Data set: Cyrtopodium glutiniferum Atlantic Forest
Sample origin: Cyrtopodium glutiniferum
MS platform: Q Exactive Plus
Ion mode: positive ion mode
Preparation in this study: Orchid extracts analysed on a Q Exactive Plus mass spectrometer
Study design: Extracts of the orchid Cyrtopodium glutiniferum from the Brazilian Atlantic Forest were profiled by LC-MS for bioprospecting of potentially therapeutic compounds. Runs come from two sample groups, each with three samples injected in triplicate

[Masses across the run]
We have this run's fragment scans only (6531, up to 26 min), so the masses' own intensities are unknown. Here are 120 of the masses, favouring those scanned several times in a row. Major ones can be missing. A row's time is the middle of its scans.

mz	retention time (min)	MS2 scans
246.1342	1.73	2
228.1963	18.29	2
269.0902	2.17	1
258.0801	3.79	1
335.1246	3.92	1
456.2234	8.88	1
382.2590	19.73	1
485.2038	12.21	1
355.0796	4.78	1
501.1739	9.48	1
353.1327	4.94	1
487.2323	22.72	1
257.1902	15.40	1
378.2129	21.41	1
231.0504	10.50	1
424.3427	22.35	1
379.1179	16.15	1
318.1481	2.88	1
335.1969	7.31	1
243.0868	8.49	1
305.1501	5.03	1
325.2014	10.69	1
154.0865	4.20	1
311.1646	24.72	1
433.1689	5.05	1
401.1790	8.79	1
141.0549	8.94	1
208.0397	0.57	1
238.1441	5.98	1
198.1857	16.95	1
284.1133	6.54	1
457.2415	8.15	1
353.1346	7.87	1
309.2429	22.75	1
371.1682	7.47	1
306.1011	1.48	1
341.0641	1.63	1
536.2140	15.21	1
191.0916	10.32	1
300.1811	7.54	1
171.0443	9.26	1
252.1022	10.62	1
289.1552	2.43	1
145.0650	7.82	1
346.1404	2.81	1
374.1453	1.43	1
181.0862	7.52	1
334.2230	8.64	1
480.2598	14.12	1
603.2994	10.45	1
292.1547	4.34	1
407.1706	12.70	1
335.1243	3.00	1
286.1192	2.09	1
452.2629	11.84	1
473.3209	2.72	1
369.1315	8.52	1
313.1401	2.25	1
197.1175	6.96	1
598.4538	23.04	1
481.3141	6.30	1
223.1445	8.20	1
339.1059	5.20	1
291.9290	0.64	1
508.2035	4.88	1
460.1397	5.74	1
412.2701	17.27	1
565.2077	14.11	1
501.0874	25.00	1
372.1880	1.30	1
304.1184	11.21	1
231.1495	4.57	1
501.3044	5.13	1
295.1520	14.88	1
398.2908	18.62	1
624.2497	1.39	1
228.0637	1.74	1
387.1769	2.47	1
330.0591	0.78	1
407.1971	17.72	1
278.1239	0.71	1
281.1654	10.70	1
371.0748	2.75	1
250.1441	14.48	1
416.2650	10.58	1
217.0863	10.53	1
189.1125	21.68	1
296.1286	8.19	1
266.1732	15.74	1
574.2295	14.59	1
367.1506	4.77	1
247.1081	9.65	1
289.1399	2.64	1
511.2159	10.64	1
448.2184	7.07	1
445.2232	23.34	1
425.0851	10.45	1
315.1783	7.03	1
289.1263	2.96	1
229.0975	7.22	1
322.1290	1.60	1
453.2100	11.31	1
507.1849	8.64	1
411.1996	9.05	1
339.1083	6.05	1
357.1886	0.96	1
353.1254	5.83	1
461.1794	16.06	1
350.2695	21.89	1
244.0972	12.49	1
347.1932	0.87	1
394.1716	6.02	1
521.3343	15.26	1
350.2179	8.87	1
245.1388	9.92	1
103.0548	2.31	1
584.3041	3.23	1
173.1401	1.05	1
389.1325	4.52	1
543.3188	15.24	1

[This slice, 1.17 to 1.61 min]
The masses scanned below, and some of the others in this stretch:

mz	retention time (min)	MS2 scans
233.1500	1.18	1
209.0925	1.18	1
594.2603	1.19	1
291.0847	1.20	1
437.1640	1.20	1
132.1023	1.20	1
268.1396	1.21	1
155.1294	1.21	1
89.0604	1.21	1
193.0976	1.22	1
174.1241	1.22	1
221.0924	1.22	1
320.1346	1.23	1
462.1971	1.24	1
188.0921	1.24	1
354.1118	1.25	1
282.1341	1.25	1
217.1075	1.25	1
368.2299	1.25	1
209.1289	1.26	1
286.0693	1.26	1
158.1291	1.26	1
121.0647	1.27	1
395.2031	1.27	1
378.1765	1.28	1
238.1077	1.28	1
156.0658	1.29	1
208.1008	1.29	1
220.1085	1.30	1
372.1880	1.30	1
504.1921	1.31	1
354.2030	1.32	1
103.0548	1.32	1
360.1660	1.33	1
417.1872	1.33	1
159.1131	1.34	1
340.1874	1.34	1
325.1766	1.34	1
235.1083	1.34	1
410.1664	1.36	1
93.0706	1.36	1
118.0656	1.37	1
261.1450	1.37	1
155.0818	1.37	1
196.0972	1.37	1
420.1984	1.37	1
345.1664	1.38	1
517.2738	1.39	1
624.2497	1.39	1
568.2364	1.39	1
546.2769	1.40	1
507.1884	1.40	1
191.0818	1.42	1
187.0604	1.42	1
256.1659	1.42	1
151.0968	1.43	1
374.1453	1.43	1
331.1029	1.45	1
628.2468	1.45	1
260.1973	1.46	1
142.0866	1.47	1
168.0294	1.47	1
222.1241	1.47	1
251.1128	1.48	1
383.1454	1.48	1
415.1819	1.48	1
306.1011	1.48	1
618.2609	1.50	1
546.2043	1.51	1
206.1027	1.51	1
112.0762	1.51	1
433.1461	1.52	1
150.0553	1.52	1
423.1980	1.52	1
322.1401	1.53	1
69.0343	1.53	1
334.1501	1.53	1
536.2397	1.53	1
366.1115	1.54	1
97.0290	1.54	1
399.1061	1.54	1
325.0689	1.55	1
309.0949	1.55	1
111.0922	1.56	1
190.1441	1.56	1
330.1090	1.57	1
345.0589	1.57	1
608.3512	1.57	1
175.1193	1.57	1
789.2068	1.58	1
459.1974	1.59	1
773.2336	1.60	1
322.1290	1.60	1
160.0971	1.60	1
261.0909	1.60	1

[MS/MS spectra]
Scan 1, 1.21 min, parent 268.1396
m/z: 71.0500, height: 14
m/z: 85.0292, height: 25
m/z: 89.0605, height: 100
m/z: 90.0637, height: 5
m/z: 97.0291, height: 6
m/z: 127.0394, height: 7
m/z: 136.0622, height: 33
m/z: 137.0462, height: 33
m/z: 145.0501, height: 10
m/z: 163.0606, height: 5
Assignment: Ion C10H22NO7+, likely [M+NH4]+ of C10H18O7; structure open. (p = 0.97).
Peak assignments:
71.0500: C4H7O+
85.0292: C4H5O2+
89.0605: C4H9O2+
97.0291: C5H5O2+
127.0394: C6H7O3+
145.0501: C6H9O4+
163.0606: C6H11O5+
Ranked candidates for C10H18O7 [M+NH4]+:
CC(=O)CCOC1OC(CO)C(O)C(O)C1O (in silico), p=0.05
3,4-epoxybutyl-alpha-glucopyranoside, OCC1OC(OCCC2CO2)C(O)C(O)C1O, p=0.04
CC(=O)C(C)OC1OC(CO)C(O)C(O)C1O (in silico), p=0.03
something else, p=0.88

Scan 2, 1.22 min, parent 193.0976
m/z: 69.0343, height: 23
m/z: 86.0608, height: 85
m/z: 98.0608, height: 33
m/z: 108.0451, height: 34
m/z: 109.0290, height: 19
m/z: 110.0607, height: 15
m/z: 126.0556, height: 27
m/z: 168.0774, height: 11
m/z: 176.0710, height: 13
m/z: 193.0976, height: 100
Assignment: The ion is C10H13N2O2+. (p = 0.99).
Peak assignments:
69.0343: C4H5O+
86.0608: C4H8NO+
98.0608: C5H8NO+ (loss of C5H5NO)
108.0451: C6H6NO+ (loss of C4H7NO)
109.0290: C6H5O2+ (loss of C4H8N2)
110.0607: C6H8NO+ (loss of C4H5NO)
126.0556: C6H8NO2+ (loss of C4H5N)
176.0710: C10H10NO2+ (loss of NH3)
193.0976: C10H13N2O2+ precursor

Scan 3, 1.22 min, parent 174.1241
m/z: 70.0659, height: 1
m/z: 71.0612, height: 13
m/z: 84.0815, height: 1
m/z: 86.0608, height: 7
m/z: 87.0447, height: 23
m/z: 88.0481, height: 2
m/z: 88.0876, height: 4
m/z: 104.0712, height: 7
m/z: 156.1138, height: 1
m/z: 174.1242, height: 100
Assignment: Ion C7H16N3O2+, likely [M+H]+ of C7H15N3O2; structure open. (p = 0.92).
Peak assignments:
71.0612: C3H7N2+
84.0815: C5H10N+ (loss of C2H6N2O2)
86.0608: C4H8NO+ (loss of C3H8N2O)
87.0447: C4H7O2+ (loss of C3H9N3)
88.0876: C3H10N3+ (loss of C4H6O2)
104.0712: C4H10NO2+ (loss of C3H6N2)
174.1242: C7H16N3O2+ precursor
Ranked candidates for C7H15N3O2 [M+H]+:
4-[[amino(dimethylamino)methylidene]amino]butanoic acid, CN(C)C(N)=NCCCC(=O)O, p=0.13
something else, p=0.87

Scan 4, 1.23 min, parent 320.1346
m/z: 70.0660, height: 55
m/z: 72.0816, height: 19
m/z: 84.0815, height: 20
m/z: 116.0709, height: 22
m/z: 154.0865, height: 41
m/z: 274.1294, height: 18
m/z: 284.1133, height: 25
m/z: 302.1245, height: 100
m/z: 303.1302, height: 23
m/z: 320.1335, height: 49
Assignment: Ion C13H22NO8+, likely [M+H]+ of C13H21NO8; structure open. (p = 0.93). Class: Carboxylic acids and derivatives.
Peak assignments:
70.0660: C4H8N+
72.0816: C4H10N+
84.0815: C5H10N+
116.0709: C5H10NO2+
154.0865: C8H12NO2+
274.1294: C12H20NO6+ (loss of CH2O2)
284.1133: C13H18NO6+ (loss of 2 H2O)
302.1245: C13H20NO7+ (loss of H2O)
320.1335: C13H22NO8+ precursor

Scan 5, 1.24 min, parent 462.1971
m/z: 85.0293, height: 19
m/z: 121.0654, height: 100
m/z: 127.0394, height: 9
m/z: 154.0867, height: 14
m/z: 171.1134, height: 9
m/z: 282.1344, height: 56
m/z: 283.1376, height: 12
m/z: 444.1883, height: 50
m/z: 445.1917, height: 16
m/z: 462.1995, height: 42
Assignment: The ion is C20H32NO11+. (p = 1.00).
Peak assignments:
85.0293: C4H5O2+
121.0654: C8H9O+
127.0394: C6H7O3+
154.0867: C8H12NO2+
282.1344: C14H20NO5+
444.1883: C20H30NO10+ (loss of H2O)
462.1995: C20H32NO11+ precursor

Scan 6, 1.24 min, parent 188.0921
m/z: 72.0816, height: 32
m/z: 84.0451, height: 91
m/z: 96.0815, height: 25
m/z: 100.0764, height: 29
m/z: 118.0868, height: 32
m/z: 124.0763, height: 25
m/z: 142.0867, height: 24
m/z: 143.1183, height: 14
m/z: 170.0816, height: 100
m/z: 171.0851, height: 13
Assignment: The ion is C8H14NO4+. (p = 0.98). Class: Carboxylic acids and derivatives.
Peak assignments:
72.0816: C4H10N+
84.0451: C4H6NO+
96.0815: C6H10N+ (loss of C2H4O4)
100.0764: C5H10NO+ (loss of C3H4O3)
118.0868: C5H12NO2+ (loss of C3H2O2)
124.0763: C7H10NO+ (loss of CH2O2 + H2O)
142.0867: C7H12NO2+ (loss of CH2O2)
170.0816: C8H12NO3+ (loss of H2O)

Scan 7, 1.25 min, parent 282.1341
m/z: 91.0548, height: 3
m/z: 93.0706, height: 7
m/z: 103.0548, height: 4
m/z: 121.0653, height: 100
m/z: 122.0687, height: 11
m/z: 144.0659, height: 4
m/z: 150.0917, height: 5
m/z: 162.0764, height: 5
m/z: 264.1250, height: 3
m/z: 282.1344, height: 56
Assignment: The ion is C14H20NO5+. (p = 1.00).
Peak assignments:
93.0706: C7H9+
121.0653: C8H9O+
150.0917: C9H12NO+
162.0764: C6H12NO4+
282.1344: C14H20NO5+ precursor

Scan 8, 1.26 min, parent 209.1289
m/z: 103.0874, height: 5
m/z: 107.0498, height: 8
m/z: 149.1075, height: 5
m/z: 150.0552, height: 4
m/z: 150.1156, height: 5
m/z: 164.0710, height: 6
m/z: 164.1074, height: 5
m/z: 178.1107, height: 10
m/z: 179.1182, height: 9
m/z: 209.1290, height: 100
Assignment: The ion is C11H17N2O2+. (p = 0.91).
Peak assignments:
103.0874: C4H11N2O+
107.0498: C7H7O+
149.1075: C9H13N2+ (loss of C2H4O2)
150.0552: C8H8NO2+ (loss of C3H9N)
150.1156: C9H14N2+•
164.0710: C9H10NO2+ (loss of C2H7N)
164.1074: C10H14NO+ (loss of CH3NO)
178.1107: C10H14N2O+•
179.1182: C10H15N2O+ (loss of CH2O)
209.1290: C11H17N2O2+ precursor

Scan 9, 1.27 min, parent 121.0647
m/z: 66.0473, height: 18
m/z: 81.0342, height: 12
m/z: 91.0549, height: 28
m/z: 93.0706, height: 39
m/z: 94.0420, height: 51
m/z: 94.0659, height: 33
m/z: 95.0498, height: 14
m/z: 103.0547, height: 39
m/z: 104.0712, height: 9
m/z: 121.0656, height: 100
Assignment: The ion is C8H9O+. (p = 1.00).
Peak assignments:
81.0342: C5H5O+ (loss of C3H4)
91.0549: C7H7+ (loss of CH2O)
93.0706: C7H9+ (loss of CO)
94.0420: C6H6O+•
95.0498: C6H7O+ (loss of C2H2)
103.0547: C8H7+ (loss of H2O)
121.0656: C8H9O+ precursor

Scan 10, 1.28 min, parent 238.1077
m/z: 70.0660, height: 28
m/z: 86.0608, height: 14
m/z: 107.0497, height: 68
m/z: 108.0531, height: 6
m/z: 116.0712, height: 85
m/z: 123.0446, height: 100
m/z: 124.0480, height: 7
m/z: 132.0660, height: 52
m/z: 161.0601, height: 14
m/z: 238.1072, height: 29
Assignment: The ion is C12H16NO4+. (p = 0.98).
Peak assignments:
70.0660: C4H8N+
86.0608: C4H8NO+
107.0497: C7H7O+
116.0712: C5H10NO2+
123.0446: C7H7O2+
132.0660: C5H10NO3+
161.0601: C10H9O2+ (loss of C2H7NO2)
238.1072: C12H16NO4+ precursor

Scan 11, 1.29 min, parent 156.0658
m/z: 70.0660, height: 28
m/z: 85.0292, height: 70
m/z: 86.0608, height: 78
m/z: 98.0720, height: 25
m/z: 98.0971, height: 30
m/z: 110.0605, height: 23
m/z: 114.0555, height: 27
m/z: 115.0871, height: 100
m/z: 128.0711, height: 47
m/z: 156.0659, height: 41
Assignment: The ion is C7H10NO3+. (p = 0.99).
Peak assignments:
70.0660: C4H8N+ (loss of C3H2O3)
85.0292: C4H5O2+ (loss of C3H5NO)
86.0608: C4H8NO+ (loss of C3H2O2)
110.0605: C6H8NO+ (loss of CH2O2)
114.0555: C5H8NO2+ (loss of C2H2O)
128.0711: C6H10NO2+ (loss of CO)
156.0659: C7H10NO3+ precursor

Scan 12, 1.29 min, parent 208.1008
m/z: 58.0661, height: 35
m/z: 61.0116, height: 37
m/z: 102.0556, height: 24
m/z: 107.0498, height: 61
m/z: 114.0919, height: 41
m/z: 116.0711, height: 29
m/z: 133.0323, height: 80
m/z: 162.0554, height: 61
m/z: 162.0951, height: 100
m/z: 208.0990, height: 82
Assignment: Precursor loses CH2O2 to 162.0951. Formula candidates: C8H18NO3S+, score 0.84. The first would be C8H17NO3S as [M+H]+. Under C8H18NO3S+: fragment formulas: 162.0951 C7H16NOS+, 133.0323 C5H9O2S+, 116.0711 C5H10NO2+, 114.0919 C6H12NO+, 107.0498 C7H7O+, 102.0556 C4H8NO2+, 61.0116 C2H5S+, 58.0661 C3H8N+. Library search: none.

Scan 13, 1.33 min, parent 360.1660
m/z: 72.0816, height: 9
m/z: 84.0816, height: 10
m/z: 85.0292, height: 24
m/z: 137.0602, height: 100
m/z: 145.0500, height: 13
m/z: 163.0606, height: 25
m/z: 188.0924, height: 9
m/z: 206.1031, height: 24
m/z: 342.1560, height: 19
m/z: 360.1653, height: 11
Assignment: The ion is C16H26NO8+. (p = 0.99).
Peak assignments:
72.0816: C4H10N+
84.0816: C5H10N+
85.0292: C4H5O2+
137.0602: C8H9O2+
145.0500: C6H9O4+
163.0606: C6H11O5+
188.0924: C8H14NO4+
206.1031: C8H16NO5+
342.1560: C16H24NO7+ (loss of H2O)
360.1653: C16H26NO8+ precursor

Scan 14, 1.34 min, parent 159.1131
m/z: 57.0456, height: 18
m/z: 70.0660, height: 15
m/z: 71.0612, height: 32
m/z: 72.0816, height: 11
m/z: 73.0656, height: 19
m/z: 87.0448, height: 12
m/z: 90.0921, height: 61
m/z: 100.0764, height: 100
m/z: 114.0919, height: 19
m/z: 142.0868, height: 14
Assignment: Ion C7H15N2O2+, likely [M+H]+ of C7H14N2O2; structure open. (p = 0.83).
Peak assignments:
57.0456: C2H5N2+
70.0660: C4H8N+ (loss of C3H7NO2)
71.0612: C3H7N2+ (loss of C4H8O2)
72.0816: C4H10N+ (loss of C3H5NO2)
73.0656: C4H9O+ (loss of C3H6N2O)
87.0448: C4H7O2+ (loss of C3H8N2)
90.0921: C4H12NO+ (loss of C3H3NO)
100.0764: C5H10NO+ (loss of C2H5NO)
114.0919: C6H12NO+ (loss of CH3NO)
142.0868: C7H12NO2+ (loss of NH3)

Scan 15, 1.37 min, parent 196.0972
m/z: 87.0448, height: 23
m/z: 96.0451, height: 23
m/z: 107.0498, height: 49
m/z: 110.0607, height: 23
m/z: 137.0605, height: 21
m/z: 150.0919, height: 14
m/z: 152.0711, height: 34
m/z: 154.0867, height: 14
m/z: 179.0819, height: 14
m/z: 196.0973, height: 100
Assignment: Ion C10H14NO3+, likely [M+H]+ of C10H13NO3; structure open. (p = 0.81).
Peak assignments:
87.0448: C4H7O2+
96.0451: C5H6NO+
107.0498: C7H7O+ (loss of C3H7NO2)
110.0607: C6H8NO+ (loss of C4H6O2)
137.0605: C8H9O2+ (loss of C2H5NO)
150.0919: C9H12NO+ (loss of CH2O2)
152.0711: C8H10NO2+ (loss of C2H4O)
154.0867: C8H12NO2+ (loss of C2H2O)
196.0973: C10H14NO3+ precursor

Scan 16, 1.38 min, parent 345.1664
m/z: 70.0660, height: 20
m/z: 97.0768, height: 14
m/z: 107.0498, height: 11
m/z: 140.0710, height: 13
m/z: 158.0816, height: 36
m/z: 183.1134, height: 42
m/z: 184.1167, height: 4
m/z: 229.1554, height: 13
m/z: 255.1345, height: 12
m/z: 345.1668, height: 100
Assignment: Best ion formula, uncertain: C15H25N2O7+. (p = 0.79).
Peak assignments:
70.0660: C4H8N+
97.0768: C5H9N2+
107.0498: C7H7O+
140.0710: C7H10NO2+
158.0816: C7H12NO3+
183.1134: C9H15N2O2+
229.1554: C11H21N2O3+
255.1345: C12H19N2O4+ (loss of C3H6O3)
345.1668: C15H25N2O7+ precursor

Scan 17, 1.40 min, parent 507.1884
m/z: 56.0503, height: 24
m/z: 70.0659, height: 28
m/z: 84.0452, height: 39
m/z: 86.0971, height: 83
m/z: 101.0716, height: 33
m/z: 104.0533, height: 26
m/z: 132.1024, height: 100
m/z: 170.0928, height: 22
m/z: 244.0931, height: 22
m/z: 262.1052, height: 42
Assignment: By mass alone: 170.0928 C7H12N3O2+, 132.1024 C6H14NO2+, 101.0716 C4H9N2O+, 86.0971 C5H12N+, 84.0452 C4H6NO+, 70.0659 C4H8N+. Often a marker: 86.0971 (leucine or isoleucine immonium), 84.0452 (glutamate or glutamine fragment), 70.0659 (proline immonium); isomers are possible. Formula: undetermined. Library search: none.

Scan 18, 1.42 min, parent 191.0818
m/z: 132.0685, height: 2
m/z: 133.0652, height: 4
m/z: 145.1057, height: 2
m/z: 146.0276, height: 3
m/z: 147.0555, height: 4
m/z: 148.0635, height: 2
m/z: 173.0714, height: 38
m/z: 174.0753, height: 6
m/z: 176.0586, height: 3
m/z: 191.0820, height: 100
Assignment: The ion is C10H11N2O2+. (p = 1.00).
Peak assignments:
133.0652: C9H9O+ (loss of CH2N2O)
147.0555: C8H7N2O+ (loss of C2H4O)
173.0714: C10H9N2O+ (loss of H2O)
191.0820: C10H11N2O2+ precursor
Ranked candidates for C10H10N2O2 [M+H]+:
Procodazole, O=C(O)CCc1nc2ccccc2[nH]1, p=0.34
something else, p=0.66

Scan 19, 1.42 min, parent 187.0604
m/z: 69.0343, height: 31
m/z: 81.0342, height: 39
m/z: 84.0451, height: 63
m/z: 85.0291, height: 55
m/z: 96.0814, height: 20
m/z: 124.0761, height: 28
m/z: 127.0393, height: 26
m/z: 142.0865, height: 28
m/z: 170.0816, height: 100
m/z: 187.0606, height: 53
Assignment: The ion is C8H11O5+. A better scan would help confirm this. Some main peaks are unassigned, so the spectrum may be mixed.

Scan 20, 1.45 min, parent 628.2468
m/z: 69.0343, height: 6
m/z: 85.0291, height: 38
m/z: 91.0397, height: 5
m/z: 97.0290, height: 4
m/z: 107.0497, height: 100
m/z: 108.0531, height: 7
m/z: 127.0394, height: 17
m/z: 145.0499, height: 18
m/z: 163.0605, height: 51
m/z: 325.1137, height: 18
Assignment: Ion C25H42NO17+, likely [M+NH4]+ of C25H38O17; structure open. (p = 1.00). Class: Organooxygen compounds.
Peak assignments:
69.0343: C4H5O+
85.0291: C4H5O2+
91.0397: C3H7O3+
97.0290: C5H5O2+
107.0497: C7H7O+
127.0394: C6H7O3+
145.0499: C6H9O4+
163.0605: C6H11O5+
325.1137: C12H21O10+

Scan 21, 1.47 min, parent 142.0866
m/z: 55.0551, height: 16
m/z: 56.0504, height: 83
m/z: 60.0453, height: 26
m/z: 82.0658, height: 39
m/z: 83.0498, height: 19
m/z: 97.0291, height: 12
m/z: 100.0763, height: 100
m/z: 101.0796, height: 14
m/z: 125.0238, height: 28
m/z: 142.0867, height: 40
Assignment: The ion is C7H12NO2+. (p = 1.00).
Peak assignments:
55.0551: C4H7+ (loss of C3H5NO2)
56.0504: C3H6N+ (loss of C4H6O2)
60.0453: C2H6NO+ (loss of C5H6O)
82.0658: C5H8N+ (loss of C2H4O2)
83.0498: C5H7O+ (loss of C2H5NO)
97.0291: C5H5O2+ (loss of C2H7N)
100.0763: C5H10NO+ (loss of C2H2O)
142.0867: C7H12NO2+ precursor

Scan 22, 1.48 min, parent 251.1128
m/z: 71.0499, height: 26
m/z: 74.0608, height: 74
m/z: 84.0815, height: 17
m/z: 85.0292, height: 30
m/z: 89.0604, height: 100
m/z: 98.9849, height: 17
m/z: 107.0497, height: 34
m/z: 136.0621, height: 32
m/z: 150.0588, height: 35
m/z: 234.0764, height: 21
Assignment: Precursor loses C6H10O5 to 89.0604, C6H12O6 to 71.0499. By mass alone: 89.0604 C4H9O2+, 85.0292 C4H5O2+, 84.0815 C5H10N+, 74.0608 C3H8NO+, 71.0499 C4H7O+. Often a marker: 89.0604 (polyethylene glycol unit), 84.0815 (lysine or pipecolate immonium); isomers are possible. Formula: undetermined. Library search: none.

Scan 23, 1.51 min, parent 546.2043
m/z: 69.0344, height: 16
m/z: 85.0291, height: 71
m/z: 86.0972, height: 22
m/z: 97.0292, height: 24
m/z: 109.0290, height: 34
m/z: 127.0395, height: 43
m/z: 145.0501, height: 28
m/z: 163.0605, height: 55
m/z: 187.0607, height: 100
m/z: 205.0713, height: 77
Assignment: The ion is C20H36NO16+. (p = 0.99).
Peak assignments:
69.0344: C4H5O+
85.0291: C4H5O2+
97.0292: C5H5O2+
109.0290: C6H5O2+
127.0395: C6H7O3+
145.0501: C6H9O4+
163.0605: C6H11O5+
187.0607: C8H11O5+
205.0713: C8H13O6+

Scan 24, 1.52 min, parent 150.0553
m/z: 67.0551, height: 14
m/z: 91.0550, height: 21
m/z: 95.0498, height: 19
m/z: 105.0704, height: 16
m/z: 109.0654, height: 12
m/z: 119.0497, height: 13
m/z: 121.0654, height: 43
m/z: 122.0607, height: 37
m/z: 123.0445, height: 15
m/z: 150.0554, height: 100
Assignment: Best ion formula, uncertain: C8H8NO2+.

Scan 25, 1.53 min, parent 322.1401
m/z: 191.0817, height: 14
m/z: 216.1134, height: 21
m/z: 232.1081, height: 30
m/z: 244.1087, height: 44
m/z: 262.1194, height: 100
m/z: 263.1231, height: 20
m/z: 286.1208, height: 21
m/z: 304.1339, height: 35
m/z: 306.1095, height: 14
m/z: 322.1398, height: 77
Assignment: Ion C15H20N3O5+, likely [M+H]+ of C15H19N3O5; structure open. (p = 0.82).
Peak assignments:
191.0817: C10H11N2O2+
216.1134: C12H14N3O+
244.1087: C13H14N3O2+ (loss of C2H6O3)
262.1194: C13H16N3O3+ (loss of C2H4O2)
286.1208: C15H16N3O3+ (loss of 2 H2O)
306.1095: C14H16N3O5+ (loss of CH4)
322.1398: C15H20N3O5+ precursor

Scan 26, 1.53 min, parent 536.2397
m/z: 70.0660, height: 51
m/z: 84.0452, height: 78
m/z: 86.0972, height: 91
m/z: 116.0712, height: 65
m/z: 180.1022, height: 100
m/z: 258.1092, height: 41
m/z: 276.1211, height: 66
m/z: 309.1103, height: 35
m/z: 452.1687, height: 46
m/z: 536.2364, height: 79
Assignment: By mass alone: 116.0712 C5H10NO2+, 86.0972 C5H12N+, 84.0452 C4H6NO+. Often a marker: 86.0972 (leucine or isoleucine immonium), 84.0452 (glutamate or glutamine fragment); isomers are possible. Formula: undetermined. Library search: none.

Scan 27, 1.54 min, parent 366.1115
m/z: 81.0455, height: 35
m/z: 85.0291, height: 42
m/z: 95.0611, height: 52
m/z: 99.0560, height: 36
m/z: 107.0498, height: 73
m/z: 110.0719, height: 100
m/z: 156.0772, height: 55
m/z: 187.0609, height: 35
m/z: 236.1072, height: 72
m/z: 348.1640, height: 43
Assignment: By mass alone: 156.0772 C6H10N3O2+, 110.0719 C5H8N3+, 107.0498 C7H7O+, 99.0560 C4H7N2O+, 95.0611 C5H7N2+, 85.0291 C4H5O2+, 81.0455 C4H5N2+. Often a marker: 110.0719 (histidine immonium); isomers are possible. Formula: undetermined. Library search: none.

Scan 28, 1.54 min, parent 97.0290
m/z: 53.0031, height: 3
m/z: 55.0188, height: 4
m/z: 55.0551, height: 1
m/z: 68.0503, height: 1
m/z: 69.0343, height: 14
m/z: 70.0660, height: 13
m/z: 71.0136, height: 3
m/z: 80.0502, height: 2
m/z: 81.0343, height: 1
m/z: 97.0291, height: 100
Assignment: Precursor loses CO to 69.0343, C2H2O to 55.0188. By mass alone: 81.0343 C5H5O+. Formula: undetermined. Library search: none.

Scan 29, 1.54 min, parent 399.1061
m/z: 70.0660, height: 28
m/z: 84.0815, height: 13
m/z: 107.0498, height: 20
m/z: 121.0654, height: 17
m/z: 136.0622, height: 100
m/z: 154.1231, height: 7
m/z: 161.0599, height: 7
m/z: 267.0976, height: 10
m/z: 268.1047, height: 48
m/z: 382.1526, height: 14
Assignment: By mass alone: 154.1231 C9H16NO+, 136.0622 C5H6N5+, 121.0654 C8H9O+, 107.0498 C7H7O+, 84.0815 C5H10N+. Often a marker: 136.0622 (protonated adenine); isomers are possible. Formula: undetermined. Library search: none.

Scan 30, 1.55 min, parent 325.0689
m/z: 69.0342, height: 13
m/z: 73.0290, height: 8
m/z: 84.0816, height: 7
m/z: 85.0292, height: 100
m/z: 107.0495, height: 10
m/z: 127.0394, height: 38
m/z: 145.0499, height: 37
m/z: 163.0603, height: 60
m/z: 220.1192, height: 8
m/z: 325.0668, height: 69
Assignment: By mass alone: 127.0394 C6H7O3+, 107.0495 C7H7O+, 85.0292 C4H5O2+, 84.0816 C5H10N+, 73.0290 C3H5O2+, 69.0342 C4H5O+. Formula: undetermined. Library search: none.

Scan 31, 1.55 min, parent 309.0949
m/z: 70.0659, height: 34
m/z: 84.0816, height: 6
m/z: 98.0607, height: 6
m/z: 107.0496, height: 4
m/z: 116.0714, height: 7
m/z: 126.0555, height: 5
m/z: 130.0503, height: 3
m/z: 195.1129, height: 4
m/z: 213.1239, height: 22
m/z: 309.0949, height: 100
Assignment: By mass alone: 130.0503 C5H8NO3+, 126.0555 C6H8NO2+, 116.0714 C5H10NO2+, 107.0496 C7H7O+, 98.0607 C5H8NO+, 84.0816 C5H10N+, 70.0659 C4H8N+. Often a marker: 84.0816 (lysine or pipecolate immonium), 70.0659 (proline immonium); isomers are possible. Formula: undetermined. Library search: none.

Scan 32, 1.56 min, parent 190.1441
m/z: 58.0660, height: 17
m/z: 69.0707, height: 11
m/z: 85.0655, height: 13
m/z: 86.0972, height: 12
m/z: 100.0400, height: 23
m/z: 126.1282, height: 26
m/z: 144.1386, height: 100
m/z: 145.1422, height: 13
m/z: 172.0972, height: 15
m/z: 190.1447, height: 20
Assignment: Ion C9H20NO3+, likely [M+H]+ of C9H19NO3; structure open. (p = 0.97). Class: Carboxylic acids and derivatives.
Peak assignments:
58.0660: C3H8N+
69.0707: C5H9+
85.0655: C5H9O+
86.0972: C5H12N+
100.0400: C4H6NO2+
126.1282: C8H16N+ (loss of CH2O2 + H2O)
144.1386: C8H18NO+ (loss of CH2O2)
190.1447: C9H20NO3+ precursor
Ranked candidates for C9H19NO3 [M+H]+:
CCC(C)C(NC(C)CO)C(=O)O, p=0.10
something else, p=0.90

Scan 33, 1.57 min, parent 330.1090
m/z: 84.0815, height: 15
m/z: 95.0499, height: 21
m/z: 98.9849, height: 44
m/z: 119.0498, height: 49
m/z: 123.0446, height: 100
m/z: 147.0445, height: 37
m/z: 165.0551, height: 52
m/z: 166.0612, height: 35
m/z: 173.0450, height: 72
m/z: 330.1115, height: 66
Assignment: Formula candidates: C16H16N3O5+, score 0.68. The first would be C16H15N3O5 as [M+H]+. Under C16H16N3O5+: peaks explained: 173.0450 C7H9O5+, 166.0612 C7H8N3O2+, 165.0551 C9H9O3+, 147.0445 C9H7O2+, 123.0446 C7H7O2+, 119.0498 C8H7O+, 95.0499 C6H7O+, 84.0815 C5H10N+. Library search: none.

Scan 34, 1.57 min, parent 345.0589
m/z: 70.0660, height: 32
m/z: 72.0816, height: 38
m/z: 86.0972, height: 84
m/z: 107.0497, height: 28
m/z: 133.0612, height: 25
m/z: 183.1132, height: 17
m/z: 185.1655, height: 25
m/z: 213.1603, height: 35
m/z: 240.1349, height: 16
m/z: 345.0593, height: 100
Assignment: By mass alone: 107.0497 C7H7O+, 86.0972 C5H12N+, 72.0816 C4H10N+, 70.0660 C4H8N+. Often a marker: 86.0972 (leucine or isoleucine immonium), 70.0660 (proline immonium); isomers are possible. Formula: undetermined. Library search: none.

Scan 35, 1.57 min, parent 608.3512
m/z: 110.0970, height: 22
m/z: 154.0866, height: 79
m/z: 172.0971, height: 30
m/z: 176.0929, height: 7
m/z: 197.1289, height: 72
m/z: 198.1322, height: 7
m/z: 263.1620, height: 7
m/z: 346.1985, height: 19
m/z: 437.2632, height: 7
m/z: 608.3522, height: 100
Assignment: By mass alone: 154.0866 C8H12NO2+, 110.0970 C7H12N+. Formula: undetermined. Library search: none.

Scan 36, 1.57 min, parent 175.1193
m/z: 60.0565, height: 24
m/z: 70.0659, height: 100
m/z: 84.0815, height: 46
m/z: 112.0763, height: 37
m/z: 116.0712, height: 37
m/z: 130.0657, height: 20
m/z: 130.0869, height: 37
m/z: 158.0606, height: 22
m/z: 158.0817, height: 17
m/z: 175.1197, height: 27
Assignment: [M+H]+ of C6H14N4O2; best candidate, uncertain: Arginine, NC(N)=NCCCC(N)C(=O)O. (p = 0.57).
Peak assignments:
70.0659: C4H8N+
84.0815: C5H10N+ (loss of CH5N3O2)
116.0712: C5H10NO2+ (loss of CH5N3)
175.1197: C6H15N4O2+ precursor
Ranked candidates for C6H14N4O2 [M+H]+:
Arginine, NC(N)=NCCCC(N)C(=O)O, p=0.57
something else, p=0.43

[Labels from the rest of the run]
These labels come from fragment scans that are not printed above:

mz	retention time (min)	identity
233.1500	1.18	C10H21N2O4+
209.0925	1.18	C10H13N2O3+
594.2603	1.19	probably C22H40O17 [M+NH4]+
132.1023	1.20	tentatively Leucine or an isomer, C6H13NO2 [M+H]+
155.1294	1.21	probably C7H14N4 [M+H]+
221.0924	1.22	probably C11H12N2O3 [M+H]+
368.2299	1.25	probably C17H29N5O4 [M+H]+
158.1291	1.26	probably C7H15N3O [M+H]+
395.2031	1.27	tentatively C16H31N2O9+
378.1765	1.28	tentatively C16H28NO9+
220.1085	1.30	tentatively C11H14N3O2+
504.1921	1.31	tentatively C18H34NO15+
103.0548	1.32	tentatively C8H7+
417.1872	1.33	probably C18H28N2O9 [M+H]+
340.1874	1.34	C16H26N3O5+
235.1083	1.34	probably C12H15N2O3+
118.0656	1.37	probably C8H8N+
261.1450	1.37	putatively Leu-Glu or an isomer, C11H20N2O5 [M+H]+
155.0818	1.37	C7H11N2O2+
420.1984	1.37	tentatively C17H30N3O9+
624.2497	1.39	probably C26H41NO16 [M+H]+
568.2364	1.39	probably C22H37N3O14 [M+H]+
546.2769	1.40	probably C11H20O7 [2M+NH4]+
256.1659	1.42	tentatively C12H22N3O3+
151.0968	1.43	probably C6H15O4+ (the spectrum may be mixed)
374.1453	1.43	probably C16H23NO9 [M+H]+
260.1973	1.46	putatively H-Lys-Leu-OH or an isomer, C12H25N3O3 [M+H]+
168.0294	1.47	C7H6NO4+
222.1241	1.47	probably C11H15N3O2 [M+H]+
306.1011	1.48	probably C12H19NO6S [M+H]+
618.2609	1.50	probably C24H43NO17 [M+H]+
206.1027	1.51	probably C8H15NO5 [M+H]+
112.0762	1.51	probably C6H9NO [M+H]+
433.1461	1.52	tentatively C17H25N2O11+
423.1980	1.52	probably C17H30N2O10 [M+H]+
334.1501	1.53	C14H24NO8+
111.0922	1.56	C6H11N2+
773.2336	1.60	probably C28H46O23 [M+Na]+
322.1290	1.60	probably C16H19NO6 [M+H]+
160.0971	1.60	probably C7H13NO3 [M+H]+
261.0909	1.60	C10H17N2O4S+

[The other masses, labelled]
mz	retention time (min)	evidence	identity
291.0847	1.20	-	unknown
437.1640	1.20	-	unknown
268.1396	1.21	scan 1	probably C10H18O7 [M+NH4]+
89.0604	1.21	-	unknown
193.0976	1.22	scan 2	C10H13N2O2+
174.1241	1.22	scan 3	probably C7H15N3O2 [M+H]+
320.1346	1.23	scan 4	probably C13H21NO8 [M+H]+
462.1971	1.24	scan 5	C20H32NO11+
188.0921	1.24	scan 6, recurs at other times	C8H14NO4+ (perhaps background, or a peak's tail)
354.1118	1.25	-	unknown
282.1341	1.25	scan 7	C14H20NO5+
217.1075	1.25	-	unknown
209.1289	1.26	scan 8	C11H17N2O2+
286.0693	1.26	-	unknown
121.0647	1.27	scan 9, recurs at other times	C8H9O+ (perhaps background, or a peak's tail)
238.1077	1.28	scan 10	C12H16NO4+
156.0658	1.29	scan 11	C7H10NO3+
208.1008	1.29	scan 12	unknown
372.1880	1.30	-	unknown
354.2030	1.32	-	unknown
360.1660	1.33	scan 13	C16H26NO8+
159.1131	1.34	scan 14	probably C7H14N2O2 [M+H]+
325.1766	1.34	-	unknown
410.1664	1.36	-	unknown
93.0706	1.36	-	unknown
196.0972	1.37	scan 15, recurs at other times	probably C10H13NO3 [M+H]+ (perhaps background, or a peak's tail)
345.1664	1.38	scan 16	tentatively C15H25N2O7+
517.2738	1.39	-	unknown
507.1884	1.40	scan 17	unknown
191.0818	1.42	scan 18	C10H11N2O2+
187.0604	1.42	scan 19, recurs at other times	probably C8H11O5+ (the spectrum may be mixed) (perhaps background, or a peak's tail)
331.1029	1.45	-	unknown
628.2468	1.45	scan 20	probably C25H38O17 [M+NH4]+
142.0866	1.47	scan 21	C7H12NO2+
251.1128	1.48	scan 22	unknown
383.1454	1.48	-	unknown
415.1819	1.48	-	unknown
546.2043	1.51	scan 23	C20H36NO16+
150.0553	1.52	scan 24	tentatively C8H8NO2+
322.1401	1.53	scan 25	probably C15H19N3O5 [M+H]+
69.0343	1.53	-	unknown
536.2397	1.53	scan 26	unknown
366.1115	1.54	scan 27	unknown
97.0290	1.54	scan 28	unknown
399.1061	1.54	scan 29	unknown
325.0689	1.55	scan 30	unknown
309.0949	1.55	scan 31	unknown
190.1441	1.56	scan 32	probably C9H19NO3 [M+H]+
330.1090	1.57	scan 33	unknown
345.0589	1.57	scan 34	unknown
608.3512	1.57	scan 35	unknown
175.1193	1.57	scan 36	tentatively Arginine, C6H14N4O2 [M+H]+
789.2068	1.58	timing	probably [M+K]+ of the molecule that gives 773.2336 (C28H46O23)
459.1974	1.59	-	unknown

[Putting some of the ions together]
- At 1.60 min, 2 masses probably come from one molecule, C28H46O23: 773.2336 [M+Na]+ and 789.2068 [M+K]+.